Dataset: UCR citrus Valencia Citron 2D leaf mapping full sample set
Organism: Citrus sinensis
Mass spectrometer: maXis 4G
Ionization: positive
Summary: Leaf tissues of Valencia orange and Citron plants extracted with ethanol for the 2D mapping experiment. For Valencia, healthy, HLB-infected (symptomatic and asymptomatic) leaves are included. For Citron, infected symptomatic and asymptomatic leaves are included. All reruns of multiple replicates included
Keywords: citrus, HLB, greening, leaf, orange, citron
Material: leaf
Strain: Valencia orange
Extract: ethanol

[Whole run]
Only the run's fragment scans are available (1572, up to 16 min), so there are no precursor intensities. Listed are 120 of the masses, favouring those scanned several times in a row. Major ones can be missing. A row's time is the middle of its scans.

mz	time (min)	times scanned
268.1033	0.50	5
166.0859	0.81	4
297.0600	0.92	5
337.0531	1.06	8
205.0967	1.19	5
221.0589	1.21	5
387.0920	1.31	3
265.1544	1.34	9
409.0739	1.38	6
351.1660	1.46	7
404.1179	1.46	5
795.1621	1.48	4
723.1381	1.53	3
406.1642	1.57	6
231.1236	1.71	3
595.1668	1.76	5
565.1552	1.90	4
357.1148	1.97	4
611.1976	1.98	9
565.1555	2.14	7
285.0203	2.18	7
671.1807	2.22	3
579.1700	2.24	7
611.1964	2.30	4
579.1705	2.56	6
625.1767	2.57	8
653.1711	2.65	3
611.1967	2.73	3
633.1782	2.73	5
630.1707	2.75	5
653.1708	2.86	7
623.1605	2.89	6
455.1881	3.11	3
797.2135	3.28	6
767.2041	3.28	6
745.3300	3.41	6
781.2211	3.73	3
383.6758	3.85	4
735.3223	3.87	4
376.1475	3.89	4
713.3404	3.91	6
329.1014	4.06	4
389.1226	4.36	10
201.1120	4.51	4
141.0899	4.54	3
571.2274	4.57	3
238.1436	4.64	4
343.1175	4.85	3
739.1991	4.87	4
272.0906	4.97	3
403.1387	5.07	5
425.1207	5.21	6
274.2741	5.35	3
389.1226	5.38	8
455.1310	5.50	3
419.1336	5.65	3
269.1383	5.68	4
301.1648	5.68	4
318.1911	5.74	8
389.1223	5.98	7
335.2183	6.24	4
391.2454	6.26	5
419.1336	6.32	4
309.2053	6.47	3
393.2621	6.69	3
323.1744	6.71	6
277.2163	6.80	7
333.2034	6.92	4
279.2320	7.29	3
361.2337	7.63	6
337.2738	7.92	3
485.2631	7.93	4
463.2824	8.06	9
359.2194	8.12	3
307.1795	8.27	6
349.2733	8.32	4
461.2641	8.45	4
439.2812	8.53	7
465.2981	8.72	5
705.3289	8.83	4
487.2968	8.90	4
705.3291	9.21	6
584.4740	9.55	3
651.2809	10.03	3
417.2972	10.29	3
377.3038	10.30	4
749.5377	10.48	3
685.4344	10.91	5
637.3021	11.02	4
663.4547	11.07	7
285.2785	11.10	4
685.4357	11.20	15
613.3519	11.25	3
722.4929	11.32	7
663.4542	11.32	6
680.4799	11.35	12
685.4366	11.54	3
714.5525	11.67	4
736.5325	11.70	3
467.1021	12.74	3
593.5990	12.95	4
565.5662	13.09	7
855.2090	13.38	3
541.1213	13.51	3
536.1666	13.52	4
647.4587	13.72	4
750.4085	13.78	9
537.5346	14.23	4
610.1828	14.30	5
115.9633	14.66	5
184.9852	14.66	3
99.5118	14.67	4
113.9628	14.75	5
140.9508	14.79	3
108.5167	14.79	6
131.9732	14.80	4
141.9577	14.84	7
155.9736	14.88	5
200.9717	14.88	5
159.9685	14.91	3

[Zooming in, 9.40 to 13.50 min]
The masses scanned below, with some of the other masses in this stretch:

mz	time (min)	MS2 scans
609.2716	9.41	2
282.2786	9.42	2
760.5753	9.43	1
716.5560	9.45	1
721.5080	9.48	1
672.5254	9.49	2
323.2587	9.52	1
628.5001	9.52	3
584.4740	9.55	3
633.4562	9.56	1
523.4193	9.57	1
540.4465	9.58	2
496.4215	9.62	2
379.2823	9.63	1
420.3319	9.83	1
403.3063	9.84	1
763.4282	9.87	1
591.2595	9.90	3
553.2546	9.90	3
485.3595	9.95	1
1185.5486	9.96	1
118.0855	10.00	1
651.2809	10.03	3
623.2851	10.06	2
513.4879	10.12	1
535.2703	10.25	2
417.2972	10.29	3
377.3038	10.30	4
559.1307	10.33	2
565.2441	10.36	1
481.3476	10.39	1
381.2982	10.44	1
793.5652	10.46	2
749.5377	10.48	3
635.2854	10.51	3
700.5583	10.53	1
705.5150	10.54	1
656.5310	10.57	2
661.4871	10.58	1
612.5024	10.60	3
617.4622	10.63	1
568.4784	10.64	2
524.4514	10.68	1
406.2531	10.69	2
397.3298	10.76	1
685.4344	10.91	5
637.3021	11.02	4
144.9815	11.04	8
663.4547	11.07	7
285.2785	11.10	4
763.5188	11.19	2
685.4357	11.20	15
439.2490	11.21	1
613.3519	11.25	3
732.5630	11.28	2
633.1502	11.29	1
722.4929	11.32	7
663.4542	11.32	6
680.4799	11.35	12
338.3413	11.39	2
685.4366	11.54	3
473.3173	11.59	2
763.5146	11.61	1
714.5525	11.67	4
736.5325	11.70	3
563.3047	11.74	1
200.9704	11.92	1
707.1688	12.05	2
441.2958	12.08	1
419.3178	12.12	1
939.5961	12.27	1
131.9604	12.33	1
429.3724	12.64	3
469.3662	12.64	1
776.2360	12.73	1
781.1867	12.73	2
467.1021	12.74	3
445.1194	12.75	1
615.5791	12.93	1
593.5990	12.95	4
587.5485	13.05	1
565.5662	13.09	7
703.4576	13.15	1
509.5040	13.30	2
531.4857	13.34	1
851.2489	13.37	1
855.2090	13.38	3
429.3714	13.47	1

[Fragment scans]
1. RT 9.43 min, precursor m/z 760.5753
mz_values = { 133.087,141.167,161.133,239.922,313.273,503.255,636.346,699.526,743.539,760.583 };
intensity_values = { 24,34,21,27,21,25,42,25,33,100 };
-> By mass alone: 161.133 C12H17+. No formula scored well. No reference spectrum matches.

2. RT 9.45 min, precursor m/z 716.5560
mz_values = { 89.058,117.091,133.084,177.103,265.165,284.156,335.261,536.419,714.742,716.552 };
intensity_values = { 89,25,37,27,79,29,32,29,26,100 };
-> By mass alone: 89.058 C4H9O2+. Often a marker: 89.058 (polyethylene glycol unit); isomers are possible. No formula scored well. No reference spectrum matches.

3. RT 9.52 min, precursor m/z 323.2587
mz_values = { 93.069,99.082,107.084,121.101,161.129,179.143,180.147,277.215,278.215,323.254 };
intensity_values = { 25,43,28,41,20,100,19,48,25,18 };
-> Likely formula C20H34O3 ([M+H]+, ion C20H35O3+).
Fragment ions:
m/z 323.254 C20H35O3+ (precursor)
m/z 277.215 C18H29O2+ (C2H6O lost)
m/z 179.143 C12H19O+
m/z 121.101 C9H13+
m/z 107.084 C8H11+
m/z 99.082 C6H11O+
m/z 93.069 C7H9+

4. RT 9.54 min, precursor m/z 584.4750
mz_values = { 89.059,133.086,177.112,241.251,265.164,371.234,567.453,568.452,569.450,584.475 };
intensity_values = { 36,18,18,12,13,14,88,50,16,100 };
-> Tentative composition C30H66NO9+. A better scan would help confirm this.

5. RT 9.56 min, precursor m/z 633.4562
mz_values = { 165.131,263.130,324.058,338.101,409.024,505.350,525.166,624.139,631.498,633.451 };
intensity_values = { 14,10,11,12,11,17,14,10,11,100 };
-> Tentative composition C32H66NaO10+. This ion alone may not settle the call.

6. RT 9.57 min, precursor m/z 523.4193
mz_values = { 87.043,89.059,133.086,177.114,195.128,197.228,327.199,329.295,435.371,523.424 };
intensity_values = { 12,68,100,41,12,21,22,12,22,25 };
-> Likely formula C28H58O8 ([M+H]+, ion C28H59O8+). Class: Organooxygen compounds.
Fragment ions:
m/z 523.424 C28H59O8+ (precursor)
m/z 327.199 C14H31O8+
m/z 87.043 C4H7O2+
Candidates for C28H58O8 [M+H]+, with the chance of each:
CCCCCCCCCCCCCCOCCOCCOCCOCCOCCOCCOCCO (0.38)
CC(C)(C)OCCCCCCCCCCCCOCCOCCOCCOCCOCCOCCO (0.03)
something else (0.59)

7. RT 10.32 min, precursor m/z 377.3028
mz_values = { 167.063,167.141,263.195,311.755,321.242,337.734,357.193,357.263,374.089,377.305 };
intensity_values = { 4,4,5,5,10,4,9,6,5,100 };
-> Tentative composition C24H41O3+. A better scan would help confirm this.

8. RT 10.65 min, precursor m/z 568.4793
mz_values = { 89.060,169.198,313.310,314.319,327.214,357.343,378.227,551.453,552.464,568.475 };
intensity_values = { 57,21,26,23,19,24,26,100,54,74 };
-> Mass differences fit NH3 to 551.453. By mass alone: 89.060 C4H9O2+. Often a marker: 89.060 (polyethylene glycol unit); isomers are possible. No formula scored well. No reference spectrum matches.

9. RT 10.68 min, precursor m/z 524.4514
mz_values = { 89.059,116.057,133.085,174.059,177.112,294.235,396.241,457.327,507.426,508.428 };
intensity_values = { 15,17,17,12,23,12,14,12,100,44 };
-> Tentatively CCCCCCCCCCCCCCCCOCCOCCOCCOCCOCCOCCO or a related isomer (C28H58O7, [M+NH4]+).
Fragment ions:
m/z 507.426 C28H59O7+ (NH3 lost)

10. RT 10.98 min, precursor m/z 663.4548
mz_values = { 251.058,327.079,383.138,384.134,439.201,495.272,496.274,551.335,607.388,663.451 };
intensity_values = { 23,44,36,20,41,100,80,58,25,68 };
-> Likely formula C42H63O4P ([M+H]+, ion C42H64O4P+).

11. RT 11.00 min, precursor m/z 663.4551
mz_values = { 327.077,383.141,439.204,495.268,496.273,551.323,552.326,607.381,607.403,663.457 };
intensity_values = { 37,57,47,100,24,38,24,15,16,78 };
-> Likely Tris(2,4-di-tert-butylphenyl)phosphate, CC(C)(C)c1ccc(OP(=O)(Oc2ccc(C(C)(C)C)cc2C(C)(C)C)Oc2ccc(C(C)(C)C)cc2C(C)(C)C)c(C(C)(C)C)c1 (C42H63O4P, [M+H]+).
Fragment ions:
m/z 663.457 C42H64O4P+ (precursor)
m/z 551.323 C34H48O4P+
m/z 495.268 C30H40O4P+
m/z 439.204 C26H32O4P+
m/z 383.141 C22H24O4P+
Candidates for C42H63O4P [M+H]+, with the chance of each:
Tris(2,4-di-tert-butylphenyl)phosphate, CC(C)(C)c1ccc(OP(=O)(Oc2ccc(C(C)(C)C)cc2C(C)(C)C)Oc2ccc(C(C)(C)C)cc2C(C)(C)C)c(C(C)(C)C)c1 (0.79)
something else (0.21)

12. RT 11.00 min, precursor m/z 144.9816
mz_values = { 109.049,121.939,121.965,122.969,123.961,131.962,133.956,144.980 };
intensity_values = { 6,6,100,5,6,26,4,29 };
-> Likely inorganic or metal-containing ion.

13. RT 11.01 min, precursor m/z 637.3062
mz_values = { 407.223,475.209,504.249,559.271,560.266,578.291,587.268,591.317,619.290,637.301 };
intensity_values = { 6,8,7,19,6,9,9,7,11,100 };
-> Tentative composition C37H41N4O6+. A better scan would help confirm this.
Fragment ions:
m/z 637.301 C37H41N4O6+ (precursor)
m/z 619.290 C37H39N4O5+ (H2O lost)
m/z 587.268 C36H35N4O4+
m/z 559.271 C35H35N4O3+ (C2H6O3 lost)

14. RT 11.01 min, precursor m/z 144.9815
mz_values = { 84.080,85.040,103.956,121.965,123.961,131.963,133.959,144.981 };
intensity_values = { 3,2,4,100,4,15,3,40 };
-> Likely inorganic or metal-containing ion.

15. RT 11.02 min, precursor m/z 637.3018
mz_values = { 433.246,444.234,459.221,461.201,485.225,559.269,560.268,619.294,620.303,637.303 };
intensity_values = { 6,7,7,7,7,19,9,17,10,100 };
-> Tentative composition C37H41N4O6+. A better scan would help confirm this.
Fragment ions:
m/z 637.303 C37H41N4O6+ (precursor)
m/z 619.294 C37H39N4O5+ (H2O lost)
m/z 559.269 C35H35N4O3+ (C2H6O3 lost)
m/z 485.225 C33H29N2O2+
m/z 461.201 C34H25N2+
m/z 459.221 C23H31N4O6+

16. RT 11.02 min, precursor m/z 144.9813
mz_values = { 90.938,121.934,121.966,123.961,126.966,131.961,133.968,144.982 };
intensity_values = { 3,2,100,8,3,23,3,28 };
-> Likely inorganic or metal-containing ion.

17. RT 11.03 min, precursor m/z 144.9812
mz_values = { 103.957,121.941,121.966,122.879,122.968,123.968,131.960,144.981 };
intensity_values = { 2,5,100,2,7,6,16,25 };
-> Likely inorganic or metal-containing ion.

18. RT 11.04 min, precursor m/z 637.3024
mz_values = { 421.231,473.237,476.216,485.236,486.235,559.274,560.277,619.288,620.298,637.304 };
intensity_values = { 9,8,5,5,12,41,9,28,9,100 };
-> Tentative composition C37H41N4O6+.
Fragment ions:
m/z 637.304 C37H41N4O6+ (precursor)
m/z 619.288 C37H39N4O5+ (H2O lost)
m/z 559.274 C33H39N2O6+ (C4H2N2 lost)
m/z 486.235 C29H32N3O4+
m/z 476.216 C27H30N3O5+
m/z 473.237 C24H33N4O6+
m/z 421.231 C22H33N2O6+

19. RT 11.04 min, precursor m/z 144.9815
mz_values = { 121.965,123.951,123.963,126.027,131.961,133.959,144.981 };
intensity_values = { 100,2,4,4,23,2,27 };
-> Likely inorganic or metal-containing ion.

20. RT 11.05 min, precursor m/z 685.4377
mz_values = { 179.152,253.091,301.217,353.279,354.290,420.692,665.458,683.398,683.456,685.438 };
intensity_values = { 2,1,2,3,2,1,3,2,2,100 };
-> Tentative composition C42H63NaO4P+. This ion alone may not settle the call.

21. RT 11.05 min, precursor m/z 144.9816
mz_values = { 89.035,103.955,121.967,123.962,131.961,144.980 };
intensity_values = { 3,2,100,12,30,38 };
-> Likely inorganic or metal-containing ion.

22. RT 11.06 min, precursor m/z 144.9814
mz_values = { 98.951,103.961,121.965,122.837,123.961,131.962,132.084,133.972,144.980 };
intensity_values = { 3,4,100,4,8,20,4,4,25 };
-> Likely inorganic or metal-containing ion.

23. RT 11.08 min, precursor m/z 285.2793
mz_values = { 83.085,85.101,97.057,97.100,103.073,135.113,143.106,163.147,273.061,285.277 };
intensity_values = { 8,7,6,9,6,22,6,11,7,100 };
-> Likely formula C18H36O2 ([M+H]+, ion C18H37O2+).

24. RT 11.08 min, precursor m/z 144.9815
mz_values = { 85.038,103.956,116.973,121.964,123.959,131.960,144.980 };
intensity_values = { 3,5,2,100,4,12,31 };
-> Likely inorganic or metal-containing ion.

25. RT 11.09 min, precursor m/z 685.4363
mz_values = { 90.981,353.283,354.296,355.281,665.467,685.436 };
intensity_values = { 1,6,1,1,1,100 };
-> Tentative composition C42H63NaO4P+. This ion alone may not settle the call.

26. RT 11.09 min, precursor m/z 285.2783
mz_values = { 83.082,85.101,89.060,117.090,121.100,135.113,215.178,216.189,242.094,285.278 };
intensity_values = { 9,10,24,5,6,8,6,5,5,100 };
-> A weak lead: FA 18:0, C18H36O2, [M+H]+.

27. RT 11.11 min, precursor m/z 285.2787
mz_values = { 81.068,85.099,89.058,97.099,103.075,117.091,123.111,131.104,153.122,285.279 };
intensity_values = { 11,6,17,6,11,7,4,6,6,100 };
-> Composition C18H37O2+; not identified further.

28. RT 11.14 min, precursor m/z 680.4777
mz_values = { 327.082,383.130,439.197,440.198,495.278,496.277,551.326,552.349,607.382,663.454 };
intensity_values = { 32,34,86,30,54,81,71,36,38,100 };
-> Tentative composition C42H67NO4P+.

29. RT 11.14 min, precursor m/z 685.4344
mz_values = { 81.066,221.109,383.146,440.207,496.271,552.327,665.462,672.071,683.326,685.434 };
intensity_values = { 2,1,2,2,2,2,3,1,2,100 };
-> Composition C42H63NaO4P+; not identified further. This ion alone may not settle the call.

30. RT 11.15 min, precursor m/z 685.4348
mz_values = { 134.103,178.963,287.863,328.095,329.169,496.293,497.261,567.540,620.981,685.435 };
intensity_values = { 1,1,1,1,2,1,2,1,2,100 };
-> Composition C42H63NaO4P+; not identified further. This ion alone may not settle the call.

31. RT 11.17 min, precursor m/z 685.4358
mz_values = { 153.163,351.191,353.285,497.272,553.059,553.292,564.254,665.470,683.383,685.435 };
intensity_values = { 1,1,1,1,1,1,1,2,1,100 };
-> Composition C42H63NaO4P+; not identified further. This ion alone may not settle the call.

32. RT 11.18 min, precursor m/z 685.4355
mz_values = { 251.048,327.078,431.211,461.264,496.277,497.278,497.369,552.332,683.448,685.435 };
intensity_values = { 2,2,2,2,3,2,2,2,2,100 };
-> Composition C42H63NaO4P+; not identified further. This ion alone may not settle the call.

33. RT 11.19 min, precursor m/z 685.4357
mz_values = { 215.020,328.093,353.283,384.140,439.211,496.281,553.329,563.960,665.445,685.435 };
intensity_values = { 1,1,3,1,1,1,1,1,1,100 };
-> Tentative composition C42H63NaO4P+. This ion alone may not settle the call.

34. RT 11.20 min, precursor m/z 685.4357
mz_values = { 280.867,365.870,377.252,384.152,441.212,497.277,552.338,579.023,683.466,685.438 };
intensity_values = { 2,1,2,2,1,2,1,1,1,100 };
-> Composition C42H63NaO4P+; not identified further. This ion alone may not settle the call.

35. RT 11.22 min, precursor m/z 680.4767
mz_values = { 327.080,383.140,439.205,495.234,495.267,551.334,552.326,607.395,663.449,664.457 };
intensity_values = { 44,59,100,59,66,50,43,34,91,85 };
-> Tentative composition C42H67NO4P+.
Fragment ions:
m/z 663.449 C42H64O4P+ (NH3 lost)
m/z 552.326 C33H47NO4P+
m/z 495.267 C30H40O4P+
m/z 439.205 C26H32O4P+
m/z 383.140 C22H24O4P+

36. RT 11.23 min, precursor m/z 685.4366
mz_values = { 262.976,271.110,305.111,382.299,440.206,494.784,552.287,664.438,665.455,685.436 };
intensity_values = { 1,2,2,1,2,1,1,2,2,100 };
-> Composition C42H63NaO4P+; not identified further. This ion alone may not settle the call.

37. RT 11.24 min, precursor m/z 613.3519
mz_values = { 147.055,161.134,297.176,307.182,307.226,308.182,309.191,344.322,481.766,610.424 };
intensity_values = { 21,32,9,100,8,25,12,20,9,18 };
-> Tentative composition C40H45N4O2+. A better scan would help confirm this.

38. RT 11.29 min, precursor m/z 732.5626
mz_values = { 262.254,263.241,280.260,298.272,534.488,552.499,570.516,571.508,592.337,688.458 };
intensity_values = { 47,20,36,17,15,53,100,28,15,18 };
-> Probably HexCer 34:1;O4, C40H77NO10, as [M+H]+.
Fragment ions:
m/z 571.508 C38H67O3+
m/z 552.499 C34H66NO4+
m/z 534.488 C34H64NO3+
m/z 298.272 C18H36NO2+
m/z 262.254 C18H32N+

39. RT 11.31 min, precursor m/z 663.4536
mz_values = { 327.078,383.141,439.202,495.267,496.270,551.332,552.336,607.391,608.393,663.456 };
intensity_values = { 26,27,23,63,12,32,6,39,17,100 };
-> Level 2: Tris(2,4-di-tert-butylphenyl)phosphate | C42H63O4P | [M+H]+ | CC(C)(C)c1ccc(OP(=O)(Oc2ccc(C(C)(C)C)cc2C(C)(C)C)Oc2ccc(C(C)(C)C)cc2C(C)(C)C)c(C(C)(C)C)c1 A positional isomer or stereoisomer could give the same spectrum.
Fragment ions:
m/z 663.456 C42H64O4P+ (precursor)
m/z 607.391 C38H56O4P+ (C4H8 lost)
m/z 495.267 C30H40O4P+
m/z 439.202 C26H32O4P+
m/z 383.141 C22H24O4P+

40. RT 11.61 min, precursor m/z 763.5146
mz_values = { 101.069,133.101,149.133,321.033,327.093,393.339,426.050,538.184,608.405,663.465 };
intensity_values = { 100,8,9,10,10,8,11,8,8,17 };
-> By mass alone: 149.133 C11H17+, 133.101 C10H13+. No formula scored well. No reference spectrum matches.

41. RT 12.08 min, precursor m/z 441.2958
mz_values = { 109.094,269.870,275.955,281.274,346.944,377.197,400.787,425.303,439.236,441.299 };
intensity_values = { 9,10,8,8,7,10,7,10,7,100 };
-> Tentative composition C26H42NaO4+. This ion alone may not settle the call.

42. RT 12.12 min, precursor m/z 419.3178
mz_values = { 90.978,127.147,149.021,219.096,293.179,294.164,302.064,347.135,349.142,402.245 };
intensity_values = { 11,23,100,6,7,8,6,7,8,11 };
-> Tentative composition C26H43O4+. A better scan would help confirm this. Much of the strong signal is not assigned to this ion.

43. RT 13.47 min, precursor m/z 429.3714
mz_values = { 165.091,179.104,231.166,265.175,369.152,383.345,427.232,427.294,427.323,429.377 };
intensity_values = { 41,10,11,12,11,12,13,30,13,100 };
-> No formula scored well. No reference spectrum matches.

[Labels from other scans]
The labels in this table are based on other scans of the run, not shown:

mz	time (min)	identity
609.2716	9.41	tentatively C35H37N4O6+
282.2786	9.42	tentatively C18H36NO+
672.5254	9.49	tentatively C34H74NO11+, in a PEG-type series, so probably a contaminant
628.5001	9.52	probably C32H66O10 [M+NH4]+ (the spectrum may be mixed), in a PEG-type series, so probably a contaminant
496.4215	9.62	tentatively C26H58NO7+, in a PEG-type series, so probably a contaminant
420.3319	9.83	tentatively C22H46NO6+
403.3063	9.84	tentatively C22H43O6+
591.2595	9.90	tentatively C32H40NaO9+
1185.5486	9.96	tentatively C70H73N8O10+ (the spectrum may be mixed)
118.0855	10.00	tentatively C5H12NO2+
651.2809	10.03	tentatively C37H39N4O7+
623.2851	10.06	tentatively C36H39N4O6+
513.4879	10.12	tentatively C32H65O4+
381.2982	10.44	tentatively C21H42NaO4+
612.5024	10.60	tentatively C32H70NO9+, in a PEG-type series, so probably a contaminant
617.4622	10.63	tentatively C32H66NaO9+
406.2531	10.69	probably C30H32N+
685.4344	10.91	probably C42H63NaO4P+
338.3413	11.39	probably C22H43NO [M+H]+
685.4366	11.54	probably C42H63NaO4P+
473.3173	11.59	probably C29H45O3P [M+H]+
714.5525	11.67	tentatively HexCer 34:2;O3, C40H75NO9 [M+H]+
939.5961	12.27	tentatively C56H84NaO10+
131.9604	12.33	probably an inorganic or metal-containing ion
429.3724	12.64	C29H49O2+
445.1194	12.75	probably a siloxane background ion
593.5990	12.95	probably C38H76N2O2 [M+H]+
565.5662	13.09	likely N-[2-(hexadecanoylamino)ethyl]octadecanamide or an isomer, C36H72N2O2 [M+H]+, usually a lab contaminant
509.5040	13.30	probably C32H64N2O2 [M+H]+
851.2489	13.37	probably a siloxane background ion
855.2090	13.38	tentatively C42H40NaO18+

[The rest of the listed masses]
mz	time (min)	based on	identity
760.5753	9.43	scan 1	not assigned
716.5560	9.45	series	probably an ethoxylated polymer, one of a series with steps of C2H4O
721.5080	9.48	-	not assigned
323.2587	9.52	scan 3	probably C20H34O3 [M+H]+
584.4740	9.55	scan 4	tentatively C30H66NO9+, in a PEG-type series, so probably a contaminant
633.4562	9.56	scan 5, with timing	probably [M+Na]+ of the molecule that gives 628.5001 (C32H66O10), in a PEG-type series, so probably a contaminant
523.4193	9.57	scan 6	probably C28H58O8 [M+H]+
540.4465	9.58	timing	probably [M+NH4]+ of the molecule that gives 523.4193 (C28H58O8)
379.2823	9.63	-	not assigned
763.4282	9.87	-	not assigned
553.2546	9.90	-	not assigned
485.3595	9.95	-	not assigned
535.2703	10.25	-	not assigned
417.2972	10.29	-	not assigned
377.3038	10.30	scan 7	tentatively C24H41O3+
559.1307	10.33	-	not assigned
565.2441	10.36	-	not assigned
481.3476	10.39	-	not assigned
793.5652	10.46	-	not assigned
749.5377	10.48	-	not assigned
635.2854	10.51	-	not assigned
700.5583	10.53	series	probably an ethoxylated polymer, one of a series with steps of C2H4O
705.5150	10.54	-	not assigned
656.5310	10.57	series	probably an ethoxylated polymer, one of a series with steps of C2H4O
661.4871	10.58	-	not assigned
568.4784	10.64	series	probably an ethoxylated polymer, one of a series with steps of C2H4O
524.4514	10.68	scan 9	tentatively CCCCCCCCCCCCCCCCOCCOCCOCCOCCOCCOCCO or an isomer, C28H58O7 [M+NH4]+, usually a lab contaminant
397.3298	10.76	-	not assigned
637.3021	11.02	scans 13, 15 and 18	tentatively C37H41N4O6+
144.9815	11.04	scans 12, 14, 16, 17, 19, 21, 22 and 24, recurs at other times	probably an inorganic or metal-containing ion (perhaps background, or a peak's tail)
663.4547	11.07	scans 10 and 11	likely Tris(2,4-di-tert-butylphenyl)phosphate, C42H63O4P [M+H]+, usually a lab contaminant
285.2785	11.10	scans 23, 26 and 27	tentatively FA 18:0, C18H36O2 [M+H]+
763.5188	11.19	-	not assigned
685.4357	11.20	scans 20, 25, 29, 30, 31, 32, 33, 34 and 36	tentatively C42H63NaO4P+
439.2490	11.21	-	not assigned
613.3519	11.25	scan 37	tentatively C40H45N4O2+
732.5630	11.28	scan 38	likely HexCer 34:1;O4, C40H77NO10 [M+H]+
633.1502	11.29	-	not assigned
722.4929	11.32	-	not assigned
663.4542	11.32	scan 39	putatively Tris(2,4-di-tert-butylphenyl)phosphate, C42H63O4P [M+H]+, usually a lab contaminant
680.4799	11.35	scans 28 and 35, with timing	probably [M+NH4]+ of the molecule that gives 663.4542 (putatively Tris(2,4-di-tert-butylphenyl)phosphate), usually a lab contaminant
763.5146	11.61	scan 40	not assigned
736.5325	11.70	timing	probably [M+Na]+ of the molecule that gives 714.5525 (tentatively HexCer 34:2;O3)
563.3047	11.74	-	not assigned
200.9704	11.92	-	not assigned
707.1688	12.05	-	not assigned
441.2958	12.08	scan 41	tentatively C26H42NaO4+
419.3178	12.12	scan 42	tentatively C26H43O4+ (the spectrum may be mixed)
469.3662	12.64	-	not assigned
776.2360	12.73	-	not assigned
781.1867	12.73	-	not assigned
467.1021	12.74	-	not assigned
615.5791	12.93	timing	probably [M+Na]+ of the molecule that gives 593.5990 (C38H76N2O2)
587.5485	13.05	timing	probably [M+Na]+ of the molecule that gives 565.5662 (likely N-[2-(hexadecanoylamino)ethyl]octadecanamide or an isomer), usually a lab contaminant
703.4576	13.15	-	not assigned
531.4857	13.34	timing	probably [M+Na]+ of the molecule that gives 509.5040 (C32H64N2O2)
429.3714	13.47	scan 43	not assigned

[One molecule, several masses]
- At 9.52 min, 2 masses probably come from one molecule, C32H66O10, in a PEG-type series, so probably a contaminant: 628.5001 [M+NH4]+ and 633.4562 [M+Na]+.
- At 9.57 min, 2 masses probably come from one molecule, C28H58O8: 523.4193 [M+H]+ and 540.4465 [M+NH4]+.
- At 11.32 min, 2 masses probably come from one molecule, putatively Tris(2,4-di-tert-butylphenyl)phosphate (C42H63O4P), usually a lab contaminant: 663.4542 [M+H]+ and 680.4799 [M+NH4]+.
- At 11.67 min, 2 masses probably come from one molecule, tentatively HexCer 34:2;O3 (C40H75NO9): 714.5525 [M+H]+ and 736.5325 [M+Na]+.
- At 12.95 min, 2 masses probably come from one molecule, C38H76N2O2: 593.5990 [M+H]+ and 615.5791 [M+Na]+.
- At 13.09 min, 2 masses probably come from one molecule, likely N-[2-(hexadecanoylamino)ethyl]octadecanamide or an isomer (C36H72N2O2), usually a lab contaminant: 565.5662 [M+H]+ and 587.5485 [M+Na]+.
- At 13.30 min, 2 masses probably come from one molecule, C32H64N2O2: 509.5040 [M+H]+ and 531.4857 [M+Na]+.